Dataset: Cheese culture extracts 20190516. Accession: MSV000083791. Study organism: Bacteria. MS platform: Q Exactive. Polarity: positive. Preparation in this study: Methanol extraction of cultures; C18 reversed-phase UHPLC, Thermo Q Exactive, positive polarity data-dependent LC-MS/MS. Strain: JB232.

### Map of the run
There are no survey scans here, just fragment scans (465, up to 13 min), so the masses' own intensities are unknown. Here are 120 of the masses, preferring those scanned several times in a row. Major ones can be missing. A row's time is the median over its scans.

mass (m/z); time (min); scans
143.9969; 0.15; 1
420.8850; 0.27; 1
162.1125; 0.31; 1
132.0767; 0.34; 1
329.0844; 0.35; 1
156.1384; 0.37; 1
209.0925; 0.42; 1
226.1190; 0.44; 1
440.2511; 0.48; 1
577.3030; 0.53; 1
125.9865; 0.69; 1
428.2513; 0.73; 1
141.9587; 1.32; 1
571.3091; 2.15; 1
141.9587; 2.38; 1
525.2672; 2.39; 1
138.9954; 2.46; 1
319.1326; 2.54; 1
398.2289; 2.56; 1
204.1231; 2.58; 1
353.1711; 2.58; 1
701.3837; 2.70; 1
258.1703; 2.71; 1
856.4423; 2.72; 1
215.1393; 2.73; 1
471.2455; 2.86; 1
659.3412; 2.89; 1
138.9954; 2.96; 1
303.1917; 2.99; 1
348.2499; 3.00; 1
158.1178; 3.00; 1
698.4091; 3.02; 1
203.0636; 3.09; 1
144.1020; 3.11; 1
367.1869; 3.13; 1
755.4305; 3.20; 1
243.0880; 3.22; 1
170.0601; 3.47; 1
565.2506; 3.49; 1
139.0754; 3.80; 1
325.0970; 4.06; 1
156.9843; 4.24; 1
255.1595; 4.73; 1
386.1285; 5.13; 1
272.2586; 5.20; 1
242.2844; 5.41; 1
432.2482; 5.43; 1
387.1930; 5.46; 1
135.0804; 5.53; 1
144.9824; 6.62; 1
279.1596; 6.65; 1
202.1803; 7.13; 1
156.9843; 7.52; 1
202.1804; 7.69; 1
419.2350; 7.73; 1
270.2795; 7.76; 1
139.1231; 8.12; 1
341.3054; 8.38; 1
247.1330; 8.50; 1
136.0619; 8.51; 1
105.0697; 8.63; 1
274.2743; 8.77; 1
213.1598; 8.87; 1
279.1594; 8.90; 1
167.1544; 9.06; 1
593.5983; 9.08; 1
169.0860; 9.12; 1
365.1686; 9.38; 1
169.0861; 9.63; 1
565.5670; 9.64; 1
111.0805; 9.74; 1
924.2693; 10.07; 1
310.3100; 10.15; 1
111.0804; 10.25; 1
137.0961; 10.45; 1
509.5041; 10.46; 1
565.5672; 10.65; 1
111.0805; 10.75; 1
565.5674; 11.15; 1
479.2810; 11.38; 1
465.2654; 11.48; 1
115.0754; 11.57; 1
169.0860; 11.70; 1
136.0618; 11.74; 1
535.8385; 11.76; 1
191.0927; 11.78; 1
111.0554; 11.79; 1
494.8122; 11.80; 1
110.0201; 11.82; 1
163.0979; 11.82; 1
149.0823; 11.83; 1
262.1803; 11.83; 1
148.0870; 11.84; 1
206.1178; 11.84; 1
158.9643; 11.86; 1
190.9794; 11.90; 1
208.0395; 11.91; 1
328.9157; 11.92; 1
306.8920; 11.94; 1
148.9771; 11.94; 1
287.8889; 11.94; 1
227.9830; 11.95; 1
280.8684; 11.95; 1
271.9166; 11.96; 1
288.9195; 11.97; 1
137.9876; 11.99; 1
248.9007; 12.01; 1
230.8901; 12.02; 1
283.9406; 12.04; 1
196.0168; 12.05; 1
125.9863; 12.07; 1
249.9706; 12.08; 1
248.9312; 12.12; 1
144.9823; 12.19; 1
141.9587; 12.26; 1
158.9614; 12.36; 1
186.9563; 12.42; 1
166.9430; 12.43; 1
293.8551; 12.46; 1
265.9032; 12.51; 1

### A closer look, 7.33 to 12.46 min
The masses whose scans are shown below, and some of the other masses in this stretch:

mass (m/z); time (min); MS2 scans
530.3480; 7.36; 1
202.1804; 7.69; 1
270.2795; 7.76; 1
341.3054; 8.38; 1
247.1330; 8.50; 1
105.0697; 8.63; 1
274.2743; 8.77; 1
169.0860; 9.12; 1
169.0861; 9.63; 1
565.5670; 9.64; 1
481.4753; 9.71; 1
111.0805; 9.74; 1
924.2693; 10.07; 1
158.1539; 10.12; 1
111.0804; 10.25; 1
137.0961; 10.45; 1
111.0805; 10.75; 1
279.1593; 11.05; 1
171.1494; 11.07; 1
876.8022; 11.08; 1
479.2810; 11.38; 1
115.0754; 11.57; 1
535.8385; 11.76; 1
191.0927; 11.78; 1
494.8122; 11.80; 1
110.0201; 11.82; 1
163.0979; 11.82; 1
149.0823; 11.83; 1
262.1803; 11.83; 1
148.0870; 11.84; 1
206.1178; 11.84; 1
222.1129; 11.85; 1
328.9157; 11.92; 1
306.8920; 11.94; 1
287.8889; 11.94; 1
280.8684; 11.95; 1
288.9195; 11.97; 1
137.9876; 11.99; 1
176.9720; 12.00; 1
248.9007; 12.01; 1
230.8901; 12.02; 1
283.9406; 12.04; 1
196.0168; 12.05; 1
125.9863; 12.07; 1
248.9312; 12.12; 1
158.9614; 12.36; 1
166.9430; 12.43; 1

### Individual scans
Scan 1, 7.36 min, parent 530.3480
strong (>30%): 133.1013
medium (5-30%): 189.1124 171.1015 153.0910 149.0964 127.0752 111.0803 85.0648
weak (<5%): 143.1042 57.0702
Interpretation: Ion formula C31H48NO6+; adduct and structure open. Estimated probability 0.97.
Assigned peaks: 57.0702: C4H9+; 85.0648: C5H9O+; 111.0803: C7H11O+; 127.0752: C7H11O2+; 133.1013: C10H13+; 149.0964: C10H13O+; 153.0910: C9H13O2+; 171.1015: C9H15O3+; 189.1124: C9H17O4+

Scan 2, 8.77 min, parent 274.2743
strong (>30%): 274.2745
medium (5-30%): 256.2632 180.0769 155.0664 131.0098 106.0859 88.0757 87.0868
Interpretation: Tentatively Lauryldiethanolamine, CCCCCCCCCCCCN(CCO)CCO or a related isomer (C16H35NO2, [M+H]+). Estimated probability 0.61.
Assigned peaks: 88.0757: C4H10NO+ (C12H26O lost); 106.0859: C4H12NO2+ (C12H24 lost); 256.2632: C16H34NO+ (H2O lost); 274.2745: C16H36NO2+ precursor

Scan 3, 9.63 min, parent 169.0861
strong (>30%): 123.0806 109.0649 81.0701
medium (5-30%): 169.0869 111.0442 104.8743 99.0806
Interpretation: Likely formula C9H12O3 ([M+H]+, ion C9H13O3+). Estimated probability 0.95.
Candidates for C9H12O3 [M+H]+, with the chance of each: 3-methyl-2-(3-oxobutyl)-2H-furan-5-one, CC(=O)CCC1OC(=O)C=C1C, p=40%; 3,5-dimethyl-5-(2-oxopropyl)furan-2-one, CC(=O)CC1(C)C=C(C)C(=O)O1, p=10%; CC(=O)CCC1=C(C)COC1=O (in silico), p=5%; something else, p=45%
Assigned peaks: 81.0701: C6H9+ (C3H4O3 lost); 99.0806: C6H11O+ (C3H2O2 lost); 109.0649: C7H9O+ (C2H4O2 lost); 111.0442: C6H7O2+ (C3H6O lost); 123.0806: C8H11O+ (CH2O2 lost); 169.0869: C9H13O3+ precursor

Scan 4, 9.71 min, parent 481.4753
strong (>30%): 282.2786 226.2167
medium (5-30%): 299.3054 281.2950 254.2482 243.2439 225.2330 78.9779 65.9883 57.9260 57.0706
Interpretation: Likely formula C30H60N2O2 ([M+H]+, ion C30H61N2O2+). Estimated probability 0.95.
Candidates for C30H60N2O2 [M+H]+, with the chance of each: CCCCCCCCCCCCCCCC(=O)NCCNC(=O)CCCCCCCCCCC (in silico), p=18%; something else, p=82%
Assigned peaks: 57.0706: C4H9+; 225.2330: C14H29N2+; 226.2167: C14H28NO+; 243.2439: C14H31N2O+; 254.2482: C16H32NO+; 281.2950: C18H37N2+; 282.2786: C18H36NO+ (C12H25NO lost); 299.3054: C18H39N2O+ (C12H22O lost)

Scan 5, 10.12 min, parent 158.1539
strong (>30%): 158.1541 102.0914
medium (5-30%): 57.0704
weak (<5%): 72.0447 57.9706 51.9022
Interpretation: Likely formula C9H19NO ([M+H]+, ion C9H20NO+). Estimated probability 0.93.
Candidates for C9H19NO [M+H]+, with the chance of each: N,N-dibutylformamide, CCCCN(C=O)CCCC, p=42%; N-tert-butyl-2,2-dimethylpropanamide, CC(C)(C)NC(=O)C(C)(C)C, p=8%; something else, p=50%
Assigned peaks: 57.0704: C4H9+ (C5H11NO lost); 72.0447: C3H6NO+ (C6H14 lost); 102.0914: C5H12NO+ (C4H8 lost); 158.1541: C9H20NO+ precursor

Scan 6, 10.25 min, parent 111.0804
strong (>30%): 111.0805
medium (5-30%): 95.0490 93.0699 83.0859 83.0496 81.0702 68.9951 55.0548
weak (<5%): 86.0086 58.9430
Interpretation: Likely formula C7H10O ([M+H]+, ion C7H11O+). Estimated probability 0.91.
Candidates for C7H10O [M+H]+, with the chance of each: 3-cyclohexene-1-carboxaldehyde, O=CC1CC=CCC1, p=18%; something else, p=82%
Assigned peaks: 55.0548: C4H7+ (C3H4O lost); 81.0702: C6H9+ (CH2O lost); 83.0496: C5H7O+ (C2H4 lost); 83.0859: C6H11+ (CO lost); 93.0699: C7H9+ (H2O lost); 95.0490: C6H7O+ (CH4 lost); 111.0805: C7H11O+ precursor

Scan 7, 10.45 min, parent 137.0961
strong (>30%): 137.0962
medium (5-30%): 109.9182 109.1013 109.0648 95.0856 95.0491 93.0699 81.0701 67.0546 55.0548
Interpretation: Ion formula C9H13O+; adduct and structure open. Estimated probability 1.00.
Candidates for C9H12O [M+H]+, with the chance of each: 4-Ethyl-2-methylphenol, CCc1ccc(O)c(C)c1, p=5%; 2-Ethyl-6-methylphenol, CCc1cccc(C)c1O, p=4%; Cc1ccc(C(C)O)cc1, p=4%; 2-Ethyl-4-methylphenol, CCc1cc(C)ccc1O, p=3%; something else, p=84%
Assigned peaks: 55.0548: C4H7+ (C5H6O lost); 67.0546: C5H7+ (C4H6O lost); 81.0701: C6H9+ (C3H4O lost); 93.0699: C7H9+ (C2H4O lost); 95.0491: C6H7O+ (C3H6 lost); 95.0856: C7H11+ (C2H2O lost); 109.0648: C7H9O+ (C2H4 lost); 109.1013: C8H13+ (CO lost); 137.0962: C9H13O+ precursor

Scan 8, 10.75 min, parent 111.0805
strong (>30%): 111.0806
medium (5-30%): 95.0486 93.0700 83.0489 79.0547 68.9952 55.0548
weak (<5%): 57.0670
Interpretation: Likely formula C7H10O ([M+H]+, ion C7H11O+). Estimated probability 0.91.
Candidates for C7H10O [M+H]+, with the chance of each: 3-cyclohexene-1-carboxaldehyde, O=CC1CC=CCC1, p=18%; something else, p=82%
Assigned peaks: 55.0548: C4H7+ (C3H4O lost); 79.0547: C6H7+ (CH4O lost); 83.0489: C5H7O+ (C2H4 lost); 93.0700: C7H9+ (H2O lost); 95.0486: C6H7O+ (CH4 lost); 111.0806: C7H11O+ precursor

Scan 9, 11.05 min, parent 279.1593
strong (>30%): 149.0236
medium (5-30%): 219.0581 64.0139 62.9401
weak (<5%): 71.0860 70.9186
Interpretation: Likely formula C16H22O4 ([M+H]+, ion C16H23O4+). Estimated probability 0.93.
Assigned peaks: 71.0860: C5H11+; 149.0236: C8H5O3+ (C8H18O lost)

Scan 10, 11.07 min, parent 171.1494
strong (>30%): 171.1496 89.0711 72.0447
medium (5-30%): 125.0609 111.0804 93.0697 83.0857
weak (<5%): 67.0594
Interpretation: Likely formula C9H18N2O ([M+H]+, ion C9H19N2O+). Estimated probability 0.88.
Candidates for C9H18N2O [M+H]+, with the chance of each: 3-Cyclohexyl-1,1-dimethylurea, CN(C)C(=O)NC1CCCCC1, p=14%; something else, p=86%
Assigned peaks: 72.0447: C3H6NO+ (C6H13N lost); 83.0857: C6H11+ (C3H8N2O lost); 89.0711: C3H9N2O+ (C6H10 lost); 93.0697: C7H9+; 111.0804: C7H11O+ (C2H8N2 lost); 171.1496: C9H19N2O+ precursor

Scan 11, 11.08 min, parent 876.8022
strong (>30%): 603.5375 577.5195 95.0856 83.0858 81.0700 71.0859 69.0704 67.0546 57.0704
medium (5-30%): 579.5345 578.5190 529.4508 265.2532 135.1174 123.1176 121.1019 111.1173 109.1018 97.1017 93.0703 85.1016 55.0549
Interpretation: Level 3: TG 52:2 | C55H102O6 | [M+NH4]+. Sum composition; the individual chains are not resolved.
Assigned peaks: 55.0549: C4H7+; 57.0704: C4H9+; 67.0546: C5H7+; 69.0704: C5H9+; 71.0859: C5H11+; 81.0700: C6H9+; 83.0858: C6H11+; 85.1016: C6H13+; 93.0703: C7H9+; 95.0856: C7H11+; 97.1017: C7H13+; 109.1018: C8H13+; 111.1173: C8H15+; 121.1019: C9H13+; 123.1176: C9H15+; 135.1174: C10H15+; 265.2532: C18H33O+; 577.5195: C37H69O4+; 579.5345: C37H71O4+; 603.5375: C39H71O4+

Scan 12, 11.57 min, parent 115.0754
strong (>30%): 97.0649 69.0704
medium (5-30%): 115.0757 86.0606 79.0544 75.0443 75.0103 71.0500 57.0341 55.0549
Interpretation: Likely formula C6H10O2 ([M+H]+, ion C6H11O2+). Estimated probability 0.96.
Candidates for C6H10O2 [M+H]+, with the chance of each: Hexane-2,5-dione, CC(=O)CCC(C)=O, p=19%; 4-hydroxyhex-4-en-2-one, CC=C(O)CC(C)=O, p=8%; 1-prop-1-en-2-yloxypropan-2-one, C=C(C)OCC(C)=O, p=4%; something else, p=69%
Assigned peaks: 55.0549: C4H7+ (C2H4O2 lost); 57.0341: C3H5O+ (C3H6O lost); 69.0704: C5H9+ (CH2O2 lost); 71.0500: C4H7O+ (C2H4O lost); 75.0443: C3H7O2+ (C3H4 lost); 79.0544: C6H7+ (2 H2O lost); 97.0649: C6H9O+ (H2O lost); 115.0757: C6H11O2+ precursor

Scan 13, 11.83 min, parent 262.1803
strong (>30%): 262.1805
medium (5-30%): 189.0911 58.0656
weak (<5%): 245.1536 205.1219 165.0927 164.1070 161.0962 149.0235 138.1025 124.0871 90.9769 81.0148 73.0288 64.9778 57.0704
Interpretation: Ion formula C16H24NO2+; adduct and structure open. Estimated probability 1.00.
Assigned peaks: 57.0704: C4H9+; 58.0656: C3H8N+; 73.0288: C3H5O2+ (C13H19N lost); 161.0962: C11H13O+ (C5H11NO lost); 164.1070: C10H14NO+ (C6H10O lost); 189.0911: C12H13O2+ (C4H11N lost); 205.1219: C13H17O2+ (C3H7N lost); 245.1536: C16H21O2+ (NH3 lost); 262.1805: C16H24NO2+ precursor

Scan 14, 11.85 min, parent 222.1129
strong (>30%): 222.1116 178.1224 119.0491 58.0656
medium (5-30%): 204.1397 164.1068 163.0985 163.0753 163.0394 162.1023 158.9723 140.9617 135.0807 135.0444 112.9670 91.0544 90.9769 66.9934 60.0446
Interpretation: Ion formula C12H16NO3+; adduct and structure open. Estimated probability 1.00.
Candidates for C12H16NO3 [M]+, with the chance of each: C[N+](C)(C)CC(=O)c1ccc(C(=O)O)cc1 (in silico), p=9%; C[N+](C)(C)C(C(=O)O)C(=O)c1ccccc1 (in silico), p=7%; something else, p=84%
Assigned peaks: 58.0656: C3H8N+ (C9H8O3 lost); 60.0446: C2H6NO+ (C10H10O2 lost); 91.0544: C7H7+ (C5H9NO3 lost); 119.0491: C8H7O+ (C4H9NO2 lost); 135.0444: C8H7O2+ (C4H9NO lost); 135.0807: C9H11O+ (C3H5NO2 lost); 163.0394: C9H7O3+ (C3H9N lost); 163.0753: C10H11O2+ (C2H5NO lost); 163.0985: C10H13NO+•; 164.1068: C10H14NO+ (C2H2O2 lost); 178.1224: C11H16NO+ (CO2 lost); 222.1116: C12H16NO3+ precursor

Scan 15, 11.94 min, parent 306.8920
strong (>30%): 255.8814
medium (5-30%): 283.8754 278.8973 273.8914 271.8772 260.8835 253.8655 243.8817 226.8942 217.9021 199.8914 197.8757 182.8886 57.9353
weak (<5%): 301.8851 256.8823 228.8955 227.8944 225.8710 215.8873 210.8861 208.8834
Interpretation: Likely inorganic or metal-containing ion. Estimated probability 0.80.

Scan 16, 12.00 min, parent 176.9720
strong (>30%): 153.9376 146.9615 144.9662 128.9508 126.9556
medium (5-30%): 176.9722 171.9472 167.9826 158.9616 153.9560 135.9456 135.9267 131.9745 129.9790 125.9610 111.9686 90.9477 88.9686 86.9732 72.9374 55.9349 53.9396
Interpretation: Likely inorganic or metal-containing ion. Estimated probability 0.80.

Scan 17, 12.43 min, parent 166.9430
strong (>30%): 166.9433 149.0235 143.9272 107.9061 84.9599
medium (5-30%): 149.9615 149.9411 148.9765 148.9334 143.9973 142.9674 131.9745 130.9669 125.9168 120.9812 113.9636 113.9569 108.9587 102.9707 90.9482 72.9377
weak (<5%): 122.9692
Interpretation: Likely inorganic or metal-containing ion. Estimated probability 0.80.

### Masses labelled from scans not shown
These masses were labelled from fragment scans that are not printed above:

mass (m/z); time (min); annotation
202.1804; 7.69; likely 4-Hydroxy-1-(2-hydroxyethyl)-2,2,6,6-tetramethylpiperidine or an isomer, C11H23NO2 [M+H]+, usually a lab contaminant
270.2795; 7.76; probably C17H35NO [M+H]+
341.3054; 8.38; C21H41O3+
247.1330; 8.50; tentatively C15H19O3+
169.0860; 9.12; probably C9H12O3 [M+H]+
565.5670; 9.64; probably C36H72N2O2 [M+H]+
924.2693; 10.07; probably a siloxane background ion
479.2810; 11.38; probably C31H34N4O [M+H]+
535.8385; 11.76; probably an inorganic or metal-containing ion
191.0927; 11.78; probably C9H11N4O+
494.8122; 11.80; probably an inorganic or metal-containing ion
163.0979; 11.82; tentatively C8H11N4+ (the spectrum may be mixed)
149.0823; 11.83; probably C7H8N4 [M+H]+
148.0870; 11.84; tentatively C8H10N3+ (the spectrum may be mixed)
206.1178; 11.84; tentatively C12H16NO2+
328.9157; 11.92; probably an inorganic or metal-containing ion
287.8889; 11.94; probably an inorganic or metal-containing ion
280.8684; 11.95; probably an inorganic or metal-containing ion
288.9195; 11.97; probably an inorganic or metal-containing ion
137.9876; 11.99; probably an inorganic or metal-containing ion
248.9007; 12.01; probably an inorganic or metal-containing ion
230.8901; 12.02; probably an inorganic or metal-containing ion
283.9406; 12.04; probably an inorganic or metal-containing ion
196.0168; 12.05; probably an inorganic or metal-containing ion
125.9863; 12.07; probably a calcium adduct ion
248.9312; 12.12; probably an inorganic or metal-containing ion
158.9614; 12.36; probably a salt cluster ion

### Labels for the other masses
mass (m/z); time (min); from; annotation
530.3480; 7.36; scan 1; C31H48NO6+
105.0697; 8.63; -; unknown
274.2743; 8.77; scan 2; tentatively Lauryldiethanolamine or an isomer, C16H35NO2 [M+H]+, usually a lab contaminant
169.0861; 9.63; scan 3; probably C9H12O3 [M+H]+
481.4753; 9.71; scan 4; probably C30H60N2O2 [M+H]+
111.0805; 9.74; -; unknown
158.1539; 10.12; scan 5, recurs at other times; probably C9H19NO [M+H]+ (perhaps background, or a peak's tail)
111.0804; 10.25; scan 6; probably C7H10O [M+H]+
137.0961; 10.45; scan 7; C9H13O+
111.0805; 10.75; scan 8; probably C7H10O [M+H]+
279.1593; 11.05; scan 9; probably C16H22O4 [M+H]+
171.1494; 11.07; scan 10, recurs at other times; probably C9H18N2O [M+H]+ (perhaps background, or a peak's tail)
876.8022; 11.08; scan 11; TG 52:2, C55H102O6 [M+NH4]+
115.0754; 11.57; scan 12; probably C6H10O2 [M+H]+
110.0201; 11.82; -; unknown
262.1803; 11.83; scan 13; C16H24NO2+
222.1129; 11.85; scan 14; C12H16NO3+
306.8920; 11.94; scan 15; probably an inorganic or metal-containing ion
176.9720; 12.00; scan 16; probably an inorganic or metal-containing ion
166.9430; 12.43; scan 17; probably an inorganic or metal-containing ion